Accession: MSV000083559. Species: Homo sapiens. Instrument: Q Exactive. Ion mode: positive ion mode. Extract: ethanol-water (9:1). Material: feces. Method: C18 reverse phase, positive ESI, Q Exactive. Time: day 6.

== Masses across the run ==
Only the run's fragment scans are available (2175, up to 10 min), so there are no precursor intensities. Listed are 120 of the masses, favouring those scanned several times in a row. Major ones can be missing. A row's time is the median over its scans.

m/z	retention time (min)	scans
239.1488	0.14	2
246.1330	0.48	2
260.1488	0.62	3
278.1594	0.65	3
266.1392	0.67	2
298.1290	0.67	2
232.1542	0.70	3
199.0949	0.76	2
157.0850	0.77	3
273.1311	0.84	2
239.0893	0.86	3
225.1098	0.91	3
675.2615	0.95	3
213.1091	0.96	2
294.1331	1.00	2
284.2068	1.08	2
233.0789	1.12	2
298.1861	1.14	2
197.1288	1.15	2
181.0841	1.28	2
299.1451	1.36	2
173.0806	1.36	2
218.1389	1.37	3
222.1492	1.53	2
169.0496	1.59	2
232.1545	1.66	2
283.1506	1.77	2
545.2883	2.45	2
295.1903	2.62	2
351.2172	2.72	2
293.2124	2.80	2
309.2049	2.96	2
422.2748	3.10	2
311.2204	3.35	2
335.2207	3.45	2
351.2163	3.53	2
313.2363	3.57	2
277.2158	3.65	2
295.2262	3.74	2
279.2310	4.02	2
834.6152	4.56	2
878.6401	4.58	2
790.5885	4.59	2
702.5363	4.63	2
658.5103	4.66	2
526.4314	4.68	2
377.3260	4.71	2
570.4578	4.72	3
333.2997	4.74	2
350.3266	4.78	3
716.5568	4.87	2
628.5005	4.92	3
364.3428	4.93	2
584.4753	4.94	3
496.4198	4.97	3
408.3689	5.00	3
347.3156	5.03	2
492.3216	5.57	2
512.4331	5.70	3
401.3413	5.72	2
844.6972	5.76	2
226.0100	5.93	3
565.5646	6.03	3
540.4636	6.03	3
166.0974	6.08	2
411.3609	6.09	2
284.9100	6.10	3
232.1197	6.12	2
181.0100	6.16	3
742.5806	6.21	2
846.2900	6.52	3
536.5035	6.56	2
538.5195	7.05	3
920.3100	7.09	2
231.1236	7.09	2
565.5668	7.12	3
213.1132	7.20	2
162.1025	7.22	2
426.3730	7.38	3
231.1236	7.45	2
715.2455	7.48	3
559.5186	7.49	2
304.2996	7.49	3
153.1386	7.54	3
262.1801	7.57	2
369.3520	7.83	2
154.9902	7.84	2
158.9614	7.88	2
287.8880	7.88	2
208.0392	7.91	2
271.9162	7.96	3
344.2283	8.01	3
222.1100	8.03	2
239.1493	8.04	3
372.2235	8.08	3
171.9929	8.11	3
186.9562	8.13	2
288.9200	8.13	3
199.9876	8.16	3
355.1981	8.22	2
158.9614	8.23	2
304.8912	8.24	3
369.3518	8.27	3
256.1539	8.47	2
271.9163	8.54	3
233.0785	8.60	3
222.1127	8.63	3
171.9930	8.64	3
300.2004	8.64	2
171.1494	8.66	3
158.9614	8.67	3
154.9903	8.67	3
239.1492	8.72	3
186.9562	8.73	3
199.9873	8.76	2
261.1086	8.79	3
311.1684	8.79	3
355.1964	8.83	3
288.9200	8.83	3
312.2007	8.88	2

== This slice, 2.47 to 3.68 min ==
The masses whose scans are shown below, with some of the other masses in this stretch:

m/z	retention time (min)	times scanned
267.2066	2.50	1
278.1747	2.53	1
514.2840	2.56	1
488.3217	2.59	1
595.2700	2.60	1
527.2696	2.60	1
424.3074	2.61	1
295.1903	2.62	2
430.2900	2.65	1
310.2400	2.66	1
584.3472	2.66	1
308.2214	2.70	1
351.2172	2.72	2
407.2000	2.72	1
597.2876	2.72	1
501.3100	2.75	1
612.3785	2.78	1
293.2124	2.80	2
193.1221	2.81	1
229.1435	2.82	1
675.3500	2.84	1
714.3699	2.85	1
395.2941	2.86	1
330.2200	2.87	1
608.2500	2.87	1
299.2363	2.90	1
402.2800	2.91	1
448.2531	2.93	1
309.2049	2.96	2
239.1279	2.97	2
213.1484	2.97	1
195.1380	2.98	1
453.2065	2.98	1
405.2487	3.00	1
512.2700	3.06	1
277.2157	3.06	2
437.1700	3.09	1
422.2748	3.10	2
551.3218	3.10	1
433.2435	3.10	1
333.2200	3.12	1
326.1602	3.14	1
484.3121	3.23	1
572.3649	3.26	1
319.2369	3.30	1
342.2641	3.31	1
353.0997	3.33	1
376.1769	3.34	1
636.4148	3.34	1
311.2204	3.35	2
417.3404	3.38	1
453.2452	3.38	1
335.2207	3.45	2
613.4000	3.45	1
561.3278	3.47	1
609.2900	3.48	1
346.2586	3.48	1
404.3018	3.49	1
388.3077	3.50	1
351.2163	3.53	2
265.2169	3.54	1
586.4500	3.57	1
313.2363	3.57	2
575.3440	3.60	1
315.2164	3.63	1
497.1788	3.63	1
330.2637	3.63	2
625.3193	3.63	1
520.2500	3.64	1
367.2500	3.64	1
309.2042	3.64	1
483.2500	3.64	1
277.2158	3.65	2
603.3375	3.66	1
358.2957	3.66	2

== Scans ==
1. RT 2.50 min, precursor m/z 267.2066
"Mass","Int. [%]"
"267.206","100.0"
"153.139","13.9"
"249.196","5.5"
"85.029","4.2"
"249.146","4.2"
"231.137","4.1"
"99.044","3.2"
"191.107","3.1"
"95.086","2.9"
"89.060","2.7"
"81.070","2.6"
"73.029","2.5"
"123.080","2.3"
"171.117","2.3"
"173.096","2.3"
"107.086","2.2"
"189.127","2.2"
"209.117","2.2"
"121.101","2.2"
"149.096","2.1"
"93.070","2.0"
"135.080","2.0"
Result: Best ion formula, uncertain: C15H27N2O2+.
Annotated peaks: 73.029: C3H5O2+ | 81.070: C6H9+ | 85.029: C4H5O2+ | 93.070: C7H9+ | 95.086: C7H11+ | 99.044: C5H7O2+ | 107.086: C8H11+ | 121.101: C9H13+ | 123.080: C8H11O+ | 135.080: C9H11O+ | 149.096: C10H13O+ | 153.139: C9H17N2+ | 171.117: C13H15+ | 189.127: C13H17O+ | 249.196: C15H25N2O+ (H2O lost) | 267.206: C15H27N2O2+ (precursor)

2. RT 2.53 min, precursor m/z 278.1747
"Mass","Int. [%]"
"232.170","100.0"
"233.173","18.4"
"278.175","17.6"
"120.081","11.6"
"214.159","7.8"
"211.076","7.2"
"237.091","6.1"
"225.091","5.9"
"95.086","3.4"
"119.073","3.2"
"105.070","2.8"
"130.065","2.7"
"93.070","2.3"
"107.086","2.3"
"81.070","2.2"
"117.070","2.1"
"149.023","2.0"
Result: C16H24NO3+; most likely C16H23NO3 as [M+H]+. No structure assigned.
Annotated peaks: 120.081: C8H10N+ | 214.159: C15H20N+ (CH2O2 + H2O lost) | 232.170: C15H22NO+ (CH2O2 lost) | 278.175: C16H24NO3+ (precursor)

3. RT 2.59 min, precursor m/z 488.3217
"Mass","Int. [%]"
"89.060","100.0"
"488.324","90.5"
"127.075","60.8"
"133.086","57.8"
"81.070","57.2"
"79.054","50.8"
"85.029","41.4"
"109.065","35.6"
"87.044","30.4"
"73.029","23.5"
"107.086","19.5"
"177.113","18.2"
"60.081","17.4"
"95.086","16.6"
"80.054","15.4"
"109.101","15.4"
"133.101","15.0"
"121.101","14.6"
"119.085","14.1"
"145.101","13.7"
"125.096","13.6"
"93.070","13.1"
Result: Formula candidates: C25H46NO8+ 0.70. If C25H46NO8+: fragment formulas: 177.113 C8H17O4+, 145.101 C11H13+, 133.101 C10H13+, 133.086 C6H13O3+, 127.075 C7H11O2+, 125.096 C8H13O+, 121.101 C9H13+, 119.085 C9H11+, 109.101 C8H13+, 109.065 C7H9O+, 107.086 C8H11+, 95.086 C7H11+, 93.070 C7H9+, 89.060 C4H9O2+, 87.044 C4H7O2+, 85.029 C4H5O2+, 81.070 C6H9+, 79.054 C6H7+, 73.029 C3H5O2+.

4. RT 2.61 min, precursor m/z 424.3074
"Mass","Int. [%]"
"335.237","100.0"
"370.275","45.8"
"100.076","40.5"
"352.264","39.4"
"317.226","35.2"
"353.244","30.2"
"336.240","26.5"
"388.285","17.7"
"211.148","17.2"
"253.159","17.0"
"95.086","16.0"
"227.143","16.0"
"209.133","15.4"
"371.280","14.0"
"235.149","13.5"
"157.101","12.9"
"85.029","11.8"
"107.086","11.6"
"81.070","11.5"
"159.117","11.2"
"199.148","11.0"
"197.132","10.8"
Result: Composition C24H42NO5+; not identified further.
Chance of each structure: 0.07 7-Ketodeoxycholic acid, CC(CCC(=O)O)C1CCC2C3C(=O)CC4CC(O)CCC4(C)C3CC(O)C12C as [M+NH4]+ | 0.06 CC(CCC(N)=O)C1CCC2C3C(O)C(O)C4CC(O)CCC4(C)C3CC(O)C12C as [M+H]+ (in silico) | 0.04 CC(CCC(=O)O)C1CCC2C3C(CC(O)C12C)C1(C)CCC(O)CC1CC3(N)O as [M+H]+ | 0.83 other
Annotated peaks: 81.070: C6H9+ | 85.029: C4H5O2+ | 95.086: C7H11+ | 100.076: C5H10NO+ | 107.086: C8H11+ | 157.101: C12H13+ | 159.117: C12H15+ | 197.132: C15H17+ | 199.148: C15H19+ | 209.133: C16H17+ | 211.148: C16H19+ | 227.143: C16H19O+ | 335.237: C24H31O+ | 352.264: C24H34NO+ | 370.275: C24H36NO2+ (3 H2O lost) | 388.285: C24H38NO3+ (2 H2O lost)

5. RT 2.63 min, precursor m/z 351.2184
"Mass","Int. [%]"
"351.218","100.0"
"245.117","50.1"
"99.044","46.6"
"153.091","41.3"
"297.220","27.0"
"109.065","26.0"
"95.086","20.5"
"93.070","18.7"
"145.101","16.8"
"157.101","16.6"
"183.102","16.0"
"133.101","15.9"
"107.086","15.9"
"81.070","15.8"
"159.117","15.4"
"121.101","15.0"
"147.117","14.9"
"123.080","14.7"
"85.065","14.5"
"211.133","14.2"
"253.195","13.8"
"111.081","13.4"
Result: Composition C20H31O5+; not identified further. This scan alone may not settle the call.
Annotated peaks: 81.070: C6H9+ | 85.065: C5H9O+ | 93.070: C7H9+ | 95.086: C7H11+ | 99.044: C5H7O2+ | 107.086: C8H11+ | 109.065: C7H9O+ | 111.081: C7H11O+ | 121.101: C9H13+ | 123.080: C8H11O+ | 133.101: C10H13+ | 145.101: C11H13+ | 147.117: C11H15+ | 153.091: C9H13O2+ | 157.101: C12H13+ | 159.117: C12H15+ | 183.102: C10H15O3+ | 211.133: C12H19O3+ | 253.195: C19H25+ | 351.218: C20H31O5+ (precursor)

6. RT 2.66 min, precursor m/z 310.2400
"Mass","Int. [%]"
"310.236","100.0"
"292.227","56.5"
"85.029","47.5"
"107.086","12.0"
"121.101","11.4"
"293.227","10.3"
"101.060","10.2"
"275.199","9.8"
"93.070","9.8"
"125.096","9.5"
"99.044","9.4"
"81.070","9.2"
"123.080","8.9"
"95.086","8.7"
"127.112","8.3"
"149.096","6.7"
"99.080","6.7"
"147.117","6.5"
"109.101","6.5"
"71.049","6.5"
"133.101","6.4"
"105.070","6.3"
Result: Composition C18H32NO3+; not identified further.
Annotated peaks: 71.049: C4H7O+ | 81.070: C6H9+ | 85.029: C4H5O2+ | 93.070: C7H9+ | 95.086: C7H11+ | 99.044: C5H7O2+ | 99.080: C6H11O+ | 101.060: C5H9O2+ | 105.070: C8H9+ | 107.086: C8H11+ | 109.101: C8H13+ | 121.101: C9H13+ | 123.080: C8H11O+ | 125.096: C8H13O+ | 127.112: C8H15O+ | 133.101: C10H13+ | 147.117: C11H15+ | 149.096: C10H13O+ | 275.199: C18H27O2+ (H2O + NH3 lost) | 292.227: C18H30NO2+ (H2O lost) | 310.236: C18H32NO3+ (precursor)

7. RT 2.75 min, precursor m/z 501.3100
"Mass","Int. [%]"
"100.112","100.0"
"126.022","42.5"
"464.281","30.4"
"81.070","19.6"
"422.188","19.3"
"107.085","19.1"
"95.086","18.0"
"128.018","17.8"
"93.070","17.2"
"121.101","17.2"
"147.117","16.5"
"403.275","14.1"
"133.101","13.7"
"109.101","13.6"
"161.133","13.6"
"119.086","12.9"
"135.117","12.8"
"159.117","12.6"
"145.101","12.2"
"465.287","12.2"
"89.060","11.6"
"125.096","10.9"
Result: Fragments with one fitting formula: 161.133 C12H17+, 159.117 C12H15+, 147.117 C11H15+, 145.101 C11H13+, 135.117 C10H15+, 133.101 C10H13+, 125.096 C8H13O+, 121.101 C9H13+, 119.086 C9H11+, 109.101 C8H13+, 107.085 C8H11+, 100.112 C6H14N+, 95.086 C7H11+, 93.070 C7H9+, 89.060 C4H9O2+, 81.070 C6H9+.

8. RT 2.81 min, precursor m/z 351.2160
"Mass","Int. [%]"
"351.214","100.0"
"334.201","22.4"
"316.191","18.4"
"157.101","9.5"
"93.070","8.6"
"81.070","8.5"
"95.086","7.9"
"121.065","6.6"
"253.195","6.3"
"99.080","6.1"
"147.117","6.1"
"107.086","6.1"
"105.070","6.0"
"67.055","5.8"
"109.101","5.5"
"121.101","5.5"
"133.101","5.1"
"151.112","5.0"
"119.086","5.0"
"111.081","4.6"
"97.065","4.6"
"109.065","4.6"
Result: Fragments with one fitting formula: 157.101 C12H13+, 147.117 C11H15+, 133.101 C10H13+, 121.101 C9H13+, 121.065 C8H9O+, 119.086 C9H11+, 111.081 C7H11O+, 109.101 C8H13+, 107.086 C8H11+, 105.070 C8H9+, 95.086 C7H11+, 93.070 C7H9+, 81.070 C6H9+, 67.055 C5H7+.

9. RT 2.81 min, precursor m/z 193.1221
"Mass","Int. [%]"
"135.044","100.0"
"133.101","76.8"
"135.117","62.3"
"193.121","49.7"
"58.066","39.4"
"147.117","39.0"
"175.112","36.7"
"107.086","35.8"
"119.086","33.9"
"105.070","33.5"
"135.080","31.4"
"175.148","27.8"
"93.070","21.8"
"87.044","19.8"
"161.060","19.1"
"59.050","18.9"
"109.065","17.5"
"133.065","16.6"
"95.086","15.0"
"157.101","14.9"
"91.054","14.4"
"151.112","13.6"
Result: C12H17O2+; most likely C12H16O2 as [M+H]+. No structure assigned.
Annotated peaks: 59.050: C3H7O+ | 87.044: C4H7O2+ | 91.054: C7H7+ | 93.070: C7H9+ | 95.086: C7H11+ (C5H6O2 lost) | 105.070: C8H9+ (C4H8O2 lost) | 107.086: C8H11+ (C4H6O2 lost) | 109.065: C7H9O+ (C5H8O lost) | 119.086: C9H11+ (C3H6O2 lost) | 133.065: C9H9O+ (C3H8O lost) | 133.101: C10H13+ (C2H4O2 lost) | 135.044: C8H7O2+ (C4H10 lost) | 135.080: C9H11O+ (C3H6O lost) | 135.117: C10H15+ (C2H2O2 lost) | 147.117: C11H15+ (CH2O2 lost) | 151.112: C10H15O+ (C2H2O lost) | 157.101: C12H13+ (2 H2O lost) | 175.112: C12H15O+ (H2O lost) | 193.121: C12H17O2+ (precursor)

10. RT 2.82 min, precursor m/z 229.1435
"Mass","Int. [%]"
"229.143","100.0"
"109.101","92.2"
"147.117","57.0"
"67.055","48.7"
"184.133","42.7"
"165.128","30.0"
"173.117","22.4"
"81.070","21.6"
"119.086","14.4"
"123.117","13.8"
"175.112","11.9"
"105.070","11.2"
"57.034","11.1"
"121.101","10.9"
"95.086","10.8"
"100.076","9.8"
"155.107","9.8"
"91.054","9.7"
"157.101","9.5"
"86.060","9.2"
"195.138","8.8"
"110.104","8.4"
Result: A weak lead: FA 12:2;O2, C12H20O4, [M+H]+.
Annotated peaks: 57.034: C3H5O+ | 67.055: C5H7+ | 81.070: C6H9+ | 91.054: C7H7+ | 95.086: C7H11+ | 105.070: C8H9+ | 109.101: C8H13+ | 119.086: C9H11+ | 121.101: C9H13+ | 123.117: C9H15+ | 147.117: C11H15+ | 155.107: C9H15O2+ (C3H6O2 lost) | 157.101: C12H13+ | 165.128: C11H17O+ (CH2O2 + H2O lost) | 173.117: C9H17O3+ (C3H4O lost) | 175.112: C12H15O+ (3 H2O lost) | 229.143: C12H21O4+ (precursor)

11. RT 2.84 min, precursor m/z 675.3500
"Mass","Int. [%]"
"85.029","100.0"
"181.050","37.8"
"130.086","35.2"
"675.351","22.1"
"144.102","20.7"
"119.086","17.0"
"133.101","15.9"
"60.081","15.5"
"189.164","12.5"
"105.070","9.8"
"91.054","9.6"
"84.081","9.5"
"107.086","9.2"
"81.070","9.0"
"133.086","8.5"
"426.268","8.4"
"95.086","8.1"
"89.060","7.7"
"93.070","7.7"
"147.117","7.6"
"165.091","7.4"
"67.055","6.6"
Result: Fragments with one fitting formula: 147.117 C11H15+, 133.101 C10H13+, 133.086 C6H13O3+, 130.086 C6H12NO2+, 119.086 C9H11+, 107.086 C8H11+, 105.070 C8H9+, 95.086 C7H11+, 93.070 C7H9+, 91.054 C7H7+, 89.060 C4H9O2+, 85.029 C4H5O2+, 84.081 C5H10N+, 81.070 C6H9+, 67.055 C5H7+, 60.081 C3H10N+.

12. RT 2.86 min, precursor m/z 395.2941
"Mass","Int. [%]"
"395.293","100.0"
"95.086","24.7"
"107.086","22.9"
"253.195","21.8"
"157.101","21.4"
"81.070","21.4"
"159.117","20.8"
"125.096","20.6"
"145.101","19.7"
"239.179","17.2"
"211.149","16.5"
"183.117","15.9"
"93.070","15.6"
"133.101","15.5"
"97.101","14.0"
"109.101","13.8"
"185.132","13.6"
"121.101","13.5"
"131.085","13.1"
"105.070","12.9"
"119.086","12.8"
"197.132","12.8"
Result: Best ion formula, uncertain: C27H39O2+. This scan alone may not settle the call.
Annotated peaks: 81.070: C6H9+ | 93.070: C7H9+ | 95.086: C7H11+ | 97.101: C7H13+ | 105.070: C8H9+ | 107.086: C8H11+ | 109.101: C8H13+ | 119.086: C9H11+ | 121.101: C9H13+ | 125.096: C8H13O+ | 131.085: C10H11+ | 133.101: C10H13+ | 145.101: C11H13+ | 157.101: C12H13+ | 159.117: C12H15+ | 183.117: C14H15+ | 185.132: C14H17+ | 197.132: C15H17+ | 211.149: C16H19+ | 239.179: C18H23+ | 253.195: C19H25+ | 395.293: C27H39O2+ (precursor)

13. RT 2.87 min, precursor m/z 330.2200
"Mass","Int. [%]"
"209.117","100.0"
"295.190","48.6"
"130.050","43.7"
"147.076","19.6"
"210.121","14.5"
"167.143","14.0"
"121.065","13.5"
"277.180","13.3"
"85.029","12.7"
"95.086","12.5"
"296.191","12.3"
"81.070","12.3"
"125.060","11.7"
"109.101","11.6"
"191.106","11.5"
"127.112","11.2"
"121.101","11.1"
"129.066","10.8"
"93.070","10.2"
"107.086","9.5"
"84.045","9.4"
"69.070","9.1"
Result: Fragments with one fitting formula: 130.050 C5H8NO3+, 129.066 C5H9N2O2+, 121.101 C9H13+, 109.101 C8H13+, 107.086 C8H11+, 95.086 C7H11+, 93.070 C7H9+, 85.029 C4H5O2+, 84.045 C4H6NO+, 81.070 C6H9+, 69.070 C5H9+.

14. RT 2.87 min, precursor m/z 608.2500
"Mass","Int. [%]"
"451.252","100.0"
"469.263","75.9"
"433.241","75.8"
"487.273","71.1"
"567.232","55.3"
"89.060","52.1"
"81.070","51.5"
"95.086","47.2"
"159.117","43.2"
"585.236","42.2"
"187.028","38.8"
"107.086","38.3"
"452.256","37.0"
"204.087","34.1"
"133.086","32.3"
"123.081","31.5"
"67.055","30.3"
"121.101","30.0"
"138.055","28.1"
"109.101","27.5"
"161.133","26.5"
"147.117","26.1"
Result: Fragments with one fitting formula: 161.133 C12H17+, 159.117 C12H15+, 147.117 C11H15+, 138.055 C7H8NO2+, 123.081 C8H11O+, 121.101 C9H13+, 109.101 C8H13+, 107.086 C8H11+, 95.086 C7H11+, 89.060 C4H9O2+, 81.070 C6H9+, 67.055 C5H7+. Formula candidates: C33H38NO10+ 0.27.

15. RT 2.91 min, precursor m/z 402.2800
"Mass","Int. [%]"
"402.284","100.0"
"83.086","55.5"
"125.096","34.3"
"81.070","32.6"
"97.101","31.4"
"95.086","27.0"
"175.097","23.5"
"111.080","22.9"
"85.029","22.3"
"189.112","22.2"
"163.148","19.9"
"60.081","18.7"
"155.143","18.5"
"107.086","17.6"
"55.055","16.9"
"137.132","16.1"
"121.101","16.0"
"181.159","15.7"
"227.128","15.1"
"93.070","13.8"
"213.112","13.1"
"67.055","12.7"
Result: Fragments with one fitting formula: 163.148 C12H19+, 137.132 C10H17+, 121.101 C9H13+, 107.086 C8H11+, 97.101 C7H13+, 95.086 C7H11+, 93.070 C7H9+, 85.029 C4H5O2+, 83.086 C6H11+, 81.070 C6H9+, 67.055 C5H7+, 60.081 C3H10N+, 55.055 C4H7+.

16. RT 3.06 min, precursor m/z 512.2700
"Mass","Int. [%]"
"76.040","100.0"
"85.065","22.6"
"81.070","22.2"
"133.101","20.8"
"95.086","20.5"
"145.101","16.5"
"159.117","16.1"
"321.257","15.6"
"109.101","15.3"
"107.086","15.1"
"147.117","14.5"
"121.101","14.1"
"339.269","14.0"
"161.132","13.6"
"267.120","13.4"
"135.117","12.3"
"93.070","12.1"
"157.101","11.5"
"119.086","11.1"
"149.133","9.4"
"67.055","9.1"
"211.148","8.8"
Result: C26H42NO7S+; most likely C26H41NO7S as [M+H]+. No structure assigned.
Chance of each structure: 0.27 CC(CCC(=O)NCC(=O)O)C1CCC2C3CC=C4CC(OS(=O)(=O)O)CCC4(C)C3CCC12C as [M+H]+ | 0.05 CC(CCC(=O)NCC(=O)O)C1CCC2C3C(O)CC4CC(OS(=O)(=O)O)CCC4(C)C3CCC12C as [M+H-H2O]+ | 0.68 other
Annotated peaks: 67.055: C5H7+ | 76.040: C2H6NO2+ | 81.070: C6H9+ | 85.065: C5H9O+ | 93.070: C7H9+ | 95.086: C7H11+ | 107.086: C8H11+ | 109.101: C8H13+ | 119.086: C9H11+ | 121.101: C9H13+ | 133.101: C10H13+ | 135.117: C10H15+ | 145.101: C11H13+ | 147.117: C11H15+ | 149.133: C11H17+ | 157.101: C12H13+ | 159.117: C12H15+ | 161.132: C12H17+ | 211.148: C16H19+ | 267.120: C18H19S+ | 321.257: C24H33+ | 339.269: C24H35O+

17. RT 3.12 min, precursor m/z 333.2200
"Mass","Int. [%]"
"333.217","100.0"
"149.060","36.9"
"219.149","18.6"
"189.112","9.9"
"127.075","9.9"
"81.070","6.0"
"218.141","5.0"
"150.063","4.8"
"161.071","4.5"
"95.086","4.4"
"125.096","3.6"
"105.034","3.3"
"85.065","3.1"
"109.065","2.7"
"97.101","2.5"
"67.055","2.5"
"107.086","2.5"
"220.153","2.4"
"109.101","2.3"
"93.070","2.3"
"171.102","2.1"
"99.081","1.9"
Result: Fragments with one fitting formula: 125.096 C8H13O+, 109.101 C8H13+, 107.086 C8H11+, 99.081 C6H11O+, 97.101 C7H13+, 95.086 C7H11+, 93.070 C7H9+, 85.065 C5H9O+, 81.070 C6H9+, 67.055 C5H7+.

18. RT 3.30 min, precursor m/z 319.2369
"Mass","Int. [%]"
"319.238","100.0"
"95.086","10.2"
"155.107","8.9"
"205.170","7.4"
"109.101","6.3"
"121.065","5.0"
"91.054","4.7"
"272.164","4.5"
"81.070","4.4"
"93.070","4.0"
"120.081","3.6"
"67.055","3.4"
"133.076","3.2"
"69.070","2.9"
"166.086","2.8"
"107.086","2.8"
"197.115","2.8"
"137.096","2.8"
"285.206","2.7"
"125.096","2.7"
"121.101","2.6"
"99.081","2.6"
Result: Fragments with one fitting formula: 137.096 C9H13O+, 133.076 C8H9N2+, 121.101 C9H13+, 121.065 C8H9O+, 120.081 C8H10N+, 109.101 C8H13+, 107.086 C8H11+, 99.081 C6H11O+, 95.086 C7H11+, 93.070 C7H9+, 91.054 C7H7+, 81.070 C6H9+, 69.070 C5H9+, 67.055 C5H7+. Formula candidates: C19H31N2O2+ 0.10.

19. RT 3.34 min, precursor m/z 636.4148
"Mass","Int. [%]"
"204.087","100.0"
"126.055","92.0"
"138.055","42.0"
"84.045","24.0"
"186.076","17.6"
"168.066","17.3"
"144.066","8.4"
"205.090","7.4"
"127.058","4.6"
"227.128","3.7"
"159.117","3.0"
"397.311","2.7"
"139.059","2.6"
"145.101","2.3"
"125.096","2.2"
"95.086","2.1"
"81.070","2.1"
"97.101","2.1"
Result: Fragments with one fitting formula: 144.066 C6H10NO3+, 84.045 C4H6NO+.

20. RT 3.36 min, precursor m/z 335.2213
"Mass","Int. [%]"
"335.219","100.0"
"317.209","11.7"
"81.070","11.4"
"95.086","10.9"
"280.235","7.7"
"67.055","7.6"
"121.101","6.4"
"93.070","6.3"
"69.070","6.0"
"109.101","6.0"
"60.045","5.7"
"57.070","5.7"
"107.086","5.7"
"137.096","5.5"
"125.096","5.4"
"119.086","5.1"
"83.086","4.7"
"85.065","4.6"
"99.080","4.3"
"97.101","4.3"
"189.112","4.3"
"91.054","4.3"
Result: Best ion formula, uncertain: C18H32NaO4+.
Annotated peaks: 57.070: C4H9+ | 67.055: C5H7+ | 69.070: C5H9+ | 81.070: C6H9+ | 83.086: C6H11+ | 85.065: C5H9O+ | 91.054: C7H7+ | 93.070: C7H9+ | 95.086: C7H11+ | 97.101: C7H13+ | 99.080: C6H11O+ | 107.086: C8H11+ | 109.101: C8H13+ | 119.086: C9H11+ | 121.101: C9H13+ | 125.096: C8H13O+ | 137.096: C9H13O+ | 189.112: C9H17O4+ | 317.209: C18H30NaO3+ (H2O lost) | 335.219: C18H32NaO4+ (precursor)

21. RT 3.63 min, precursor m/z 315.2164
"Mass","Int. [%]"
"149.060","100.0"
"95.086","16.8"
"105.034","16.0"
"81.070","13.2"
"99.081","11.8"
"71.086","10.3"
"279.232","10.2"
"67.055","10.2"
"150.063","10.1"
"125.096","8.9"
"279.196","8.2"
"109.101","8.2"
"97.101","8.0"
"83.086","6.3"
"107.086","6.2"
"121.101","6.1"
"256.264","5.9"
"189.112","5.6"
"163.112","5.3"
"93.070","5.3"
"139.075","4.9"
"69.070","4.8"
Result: C17H31O5+; most likely C17H30O5 as [M+H]+. No structure assigned.
Annotated peaks: 67.055: C5H7+ | 69.070: C5H9+ | 71.086: C5H11+ | 81.070: C6H9+ | 83.086: C6H11+ | 93.070: C7H9+ | 95.086: C7H11+ | 97.101: C7H13+ | 99.081: C6H11O+ | 105.034: C7H5O+ | 107.086: C8H11+ | 109.101: C8H13+ | 121.101: C9H13+ | 125.096: C8H13O+ | 139.075: C8H11O2+ | 149.060: C9H9O2+ | 163.112: C11H15O+ | 189.112: C9H17O4+ | 279.196: C17H27O3+ (2 H2O lost)

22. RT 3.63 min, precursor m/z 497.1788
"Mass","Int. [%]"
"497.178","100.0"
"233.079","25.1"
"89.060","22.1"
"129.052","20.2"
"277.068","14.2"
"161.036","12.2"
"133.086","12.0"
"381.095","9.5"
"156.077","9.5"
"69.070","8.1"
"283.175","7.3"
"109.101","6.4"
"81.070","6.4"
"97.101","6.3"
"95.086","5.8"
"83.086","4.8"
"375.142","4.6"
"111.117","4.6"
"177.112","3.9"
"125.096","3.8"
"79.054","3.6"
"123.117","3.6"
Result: C25H30NaO9+; most likely C25H30O9 as [M+Na]+. No structure assigned. This scan alone may not settle the call.
Annotated peaks: 69.070: C5H9+ | 79.054: C6H7+ | 81.070: C6H9+ | 83.086: C6H11+ | 89.060: C4H9O2+ | 95.086: C7H11+ | 97.101: C7H13+ | 109.101: C8H13+ | 111.117: C8H15+ | 123.117: C9H15+ | 125.096: C8H13O+ | 129.052: C4H10NaO3+ | 133.086: C6H13O3+ | 177.112: C8H17O4+ | 233.079: C11H14NaO4+ | 277.068: C12H14NaO6+ | 375.142: C18H24NaO7+ | 381.095: C19H18NaO7+ | 497.178: C25H30NaO9+ (precursor)

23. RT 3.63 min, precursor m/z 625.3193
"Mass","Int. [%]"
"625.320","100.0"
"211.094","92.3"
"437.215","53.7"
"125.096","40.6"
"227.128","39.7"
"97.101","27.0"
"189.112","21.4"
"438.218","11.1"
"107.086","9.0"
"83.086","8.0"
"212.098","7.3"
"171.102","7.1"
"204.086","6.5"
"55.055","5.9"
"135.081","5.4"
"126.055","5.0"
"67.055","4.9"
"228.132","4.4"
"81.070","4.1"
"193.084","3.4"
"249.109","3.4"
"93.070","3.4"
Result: Best ion formula, uncertain: C30H50NaO12+.
Annotated peaks: 55.055: C4H7+ | 67.055: C5H7+ | 81.070: C6H9+ | 83.086: C6H11+ | 97.101: C7H13+ | 107.086: C8H11+ | 125.096: C8H13O+ | 135.081: C9H11O+ | 171.102: C9H15O3+ | 189.112: C9H17O4+ | 211.094: C9H16NaO4+ | 227.128: C12H19O4+ | 625.320: C30H50NaO12+ (precursor)

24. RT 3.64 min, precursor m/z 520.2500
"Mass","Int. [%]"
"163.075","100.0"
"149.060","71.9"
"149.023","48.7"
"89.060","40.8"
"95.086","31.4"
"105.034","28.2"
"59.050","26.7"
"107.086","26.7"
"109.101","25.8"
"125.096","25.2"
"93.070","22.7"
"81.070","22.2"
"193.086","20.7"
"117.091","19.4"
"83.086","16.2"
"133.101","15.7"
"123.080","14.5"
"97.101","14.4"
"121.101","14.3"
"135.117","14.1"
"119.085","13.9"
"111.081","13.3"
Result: Best ion formula, uncertain: C27H38NO9+.
Annotated peaks: 59.050: C3H7O+ | 81.070: C6H9+ | 83.086: C6H11+ | 89.060: C4H9O2+ | 93.070: C7H9+ | 95.086: C7H11+ | 97.101: C7H13+ | 105.034: C7H5O+ | 107.086: C8H11+ | 109.101: C8H13+ | 111.081: C7H11O+ | 117.091: C6H13O2+ | 119.085: C9H11+ | 121.101: C9H13+ | 123.080: C8H11O+ | 125.096: C8H13O+ | 133.101: C10H13+ | 135.117: C10H15+ | 149.023: C8H5O3+ | 149.060: C9H9O2+ | 163.075: C10H11O2+ | 193.086: C11H13O3+

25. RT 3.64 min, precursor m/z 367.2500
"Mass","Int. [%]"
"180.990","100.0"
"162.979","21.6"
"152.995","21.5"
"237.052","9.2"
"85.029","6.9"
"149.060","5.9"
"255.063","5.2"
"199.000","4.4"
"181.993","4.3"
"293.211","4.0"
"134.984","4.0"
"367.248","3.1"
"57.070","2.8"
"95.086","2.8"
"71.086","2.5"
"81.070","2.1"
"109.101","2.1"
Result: Best ion formula, uncertain: C21H35O5+. This scan alone may not settle the call. Some main peaks are unassigned, so the spectrum may be mixed.

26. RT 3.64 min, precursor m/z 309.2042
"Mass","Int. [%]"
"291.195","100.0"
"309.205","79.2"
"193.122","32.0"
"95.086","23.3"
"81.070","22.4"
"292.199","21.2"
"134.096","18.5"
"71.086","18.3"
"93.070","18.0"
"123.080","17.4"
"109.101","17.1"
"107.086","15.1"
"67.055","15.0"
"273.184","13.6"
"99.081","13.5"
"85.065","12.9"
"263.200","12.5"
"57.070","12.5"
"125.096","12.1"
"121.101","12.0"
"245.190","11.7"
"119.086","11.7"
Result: A weak lead: FA 18:4;O2, C18H28O4, [M+H]+.
Annotated peaks: 57.070: C4H9+ | 67.055: C5H7+ | 71.086: C5H11+ | 81.070: C6H9+ | 85.065: C5H9O+ | 93.070: C7H9+ | 95.086: C7H11+ | 99.081: C6H11O+ | 107.086: C8H11+ | 109.101: C8H13+ | 119.086: C9H11+ | 121.101: C9H13+ | 123.080: C8H11O+ | 125.096: C8H13O+ | 193.122: C12H17O2+ | 245.190: C17H25O+ (CH2O2 + H2O lost) | 263.200: C17H27O2+ (CH2O2 lost) | 273.184: C18H25O2+ (2 H2O lost) | 291.195: C18H27O3+ (H2O lost) | 309.205: C18H29O4+ (precursor)

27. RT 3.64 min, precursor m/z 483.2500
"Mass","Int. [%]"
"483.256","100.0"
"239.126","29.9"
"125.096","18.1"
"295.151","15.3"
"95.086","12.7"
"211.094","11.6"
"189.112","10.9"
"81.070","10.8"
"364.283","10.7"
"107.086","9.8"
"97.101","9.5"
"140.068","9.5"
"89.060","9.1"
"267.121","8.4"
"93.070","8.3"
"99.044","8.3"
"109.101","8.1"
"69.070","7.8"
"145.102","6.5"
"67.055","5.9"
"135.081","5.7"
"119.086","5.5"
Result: Fragments with one fitting formula: 145.102 C11H13+, 135.081 C9H11O+, 125.096 C8H13O+, 119.086 C9H11+, 109.101 C8H13+, 107.086 C8H11+, 97.101 C7H13+, 95.086 C7H11+, 93.070 C7H9+, 89.060 C4H9O2+, 81.070 C6H9+, 69.070 C5H9+, 67.055 C5H7+.

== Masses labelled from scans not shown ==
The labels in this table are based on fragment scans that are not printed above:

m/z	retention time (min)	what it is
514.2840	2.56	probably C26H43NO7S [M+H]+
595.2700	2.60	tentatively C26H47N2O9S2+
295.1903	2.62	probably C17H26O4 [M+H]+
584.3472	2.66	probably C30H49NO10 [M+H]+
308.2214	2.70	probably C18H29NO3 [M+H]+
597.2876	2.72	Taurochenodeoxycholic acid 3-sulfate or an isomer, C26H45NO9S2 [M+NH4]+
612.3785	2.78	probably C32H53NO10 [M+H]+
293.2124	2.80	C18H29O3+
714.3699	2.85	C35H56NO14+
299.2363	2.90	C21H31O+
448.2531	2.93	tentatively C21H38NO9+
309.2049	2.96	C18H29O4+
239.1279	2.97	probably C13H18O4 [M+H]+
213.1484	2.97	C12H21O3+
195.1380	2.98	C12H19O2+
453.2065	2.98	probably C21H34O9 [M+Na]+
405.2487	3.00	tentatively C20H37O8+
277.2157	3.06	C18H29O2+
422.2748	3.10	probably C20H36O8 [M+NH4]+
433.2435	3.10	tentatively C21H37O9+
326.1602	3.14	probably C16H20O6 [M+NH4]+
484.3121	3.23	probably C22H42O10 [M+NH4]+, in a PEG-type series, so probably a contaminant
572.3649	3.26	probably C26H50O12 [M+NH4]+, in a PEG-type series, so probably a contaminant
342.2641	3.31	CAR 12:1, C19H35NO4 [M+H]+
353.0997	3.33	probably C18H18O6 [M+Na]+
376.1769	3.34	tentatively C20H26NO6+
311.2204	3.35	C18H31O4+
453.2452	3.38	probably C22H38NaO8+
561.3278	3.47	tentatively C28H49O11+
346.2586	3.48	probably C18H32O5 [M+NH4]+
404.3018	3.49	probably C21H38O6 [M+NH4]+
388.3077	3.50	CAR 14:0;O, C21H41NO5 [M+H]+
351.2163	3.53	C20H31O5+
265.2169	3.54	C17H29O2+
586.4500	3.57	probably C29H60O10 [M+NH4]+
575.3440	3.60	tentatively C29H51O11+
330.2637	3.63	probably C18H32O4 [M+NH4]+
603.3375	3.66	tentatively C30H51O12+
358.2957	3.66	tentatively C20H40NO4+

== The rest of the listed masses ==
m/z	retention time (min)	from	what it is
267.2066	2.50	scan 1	tentatively C15H27N2O2+
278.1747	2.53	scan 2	probably C16H23NO3 [M+H]+
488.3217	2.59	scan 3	no label
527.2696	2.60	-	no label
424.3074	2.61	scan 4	C24H42NO5+
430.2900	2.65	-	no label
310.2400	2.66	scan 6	C18H32NO3+
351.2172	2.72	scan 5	probably C20H31O5+
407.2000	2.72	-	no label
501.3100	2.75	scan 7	no label
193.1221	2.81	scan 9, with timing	probably [M+H-2H2O]+ of the molecule that gives 229.1435 (tentatively FA 12:2;O2)
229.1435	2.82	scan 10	tentatively FA 12:2;O2, C12H20O4 [M+H]+
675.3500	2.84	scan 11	no label
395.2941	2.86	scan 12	tentatively C27H39O2+
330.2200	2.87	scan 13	no label
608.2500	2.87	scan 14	no label
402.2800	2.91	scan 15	no label
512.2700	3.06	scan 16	probably C26H41NO7S [M+H]+
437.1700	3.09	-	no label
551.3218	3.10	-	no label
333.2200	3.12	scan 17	no label
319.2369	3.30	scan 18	no label
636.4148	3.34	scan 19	no label
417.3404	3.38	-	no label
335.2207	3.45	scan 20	tentatively C18H32NaO4+
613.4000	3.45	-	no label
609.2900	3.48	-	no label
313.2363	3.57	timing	probably [M+H]+ of the molecule that gives 330.2637 (C18H32O4)
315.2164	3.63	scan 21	probably C17H30O5 [M+H]+
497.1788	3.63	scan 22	probably C25H30O9 [M+Na]+
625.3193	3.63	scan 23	tentatively C30H50NaO12+
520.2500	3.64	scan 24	tentatively C27H38NO9+
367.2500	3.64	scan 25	tentatively C21H35O5+ (the spectrum may be mixed)
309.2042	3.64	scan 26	tentatively FA 18:4;O2, C18H28O4 [M+H]+
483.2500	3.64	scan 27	no label
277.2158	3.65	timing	probably [M+H-2H2O]+ of the molecule that gives 330.2637 (C18H32O4)

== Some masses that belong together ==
- At 2.82 min, 2 masses probably come from one molecule, tentatively FA 12:2;O2 (C12H20O4): 229.1435 [M+H]+ and 193.1221 [M+H-2H2O]+.
- At 3.63 min, 3 masses probably come from one molecule, C18H32O4: 330.2637 [M+NH4]+, 313.2363 [M+H]+ and 277.2158 [M+H-2H2O]+.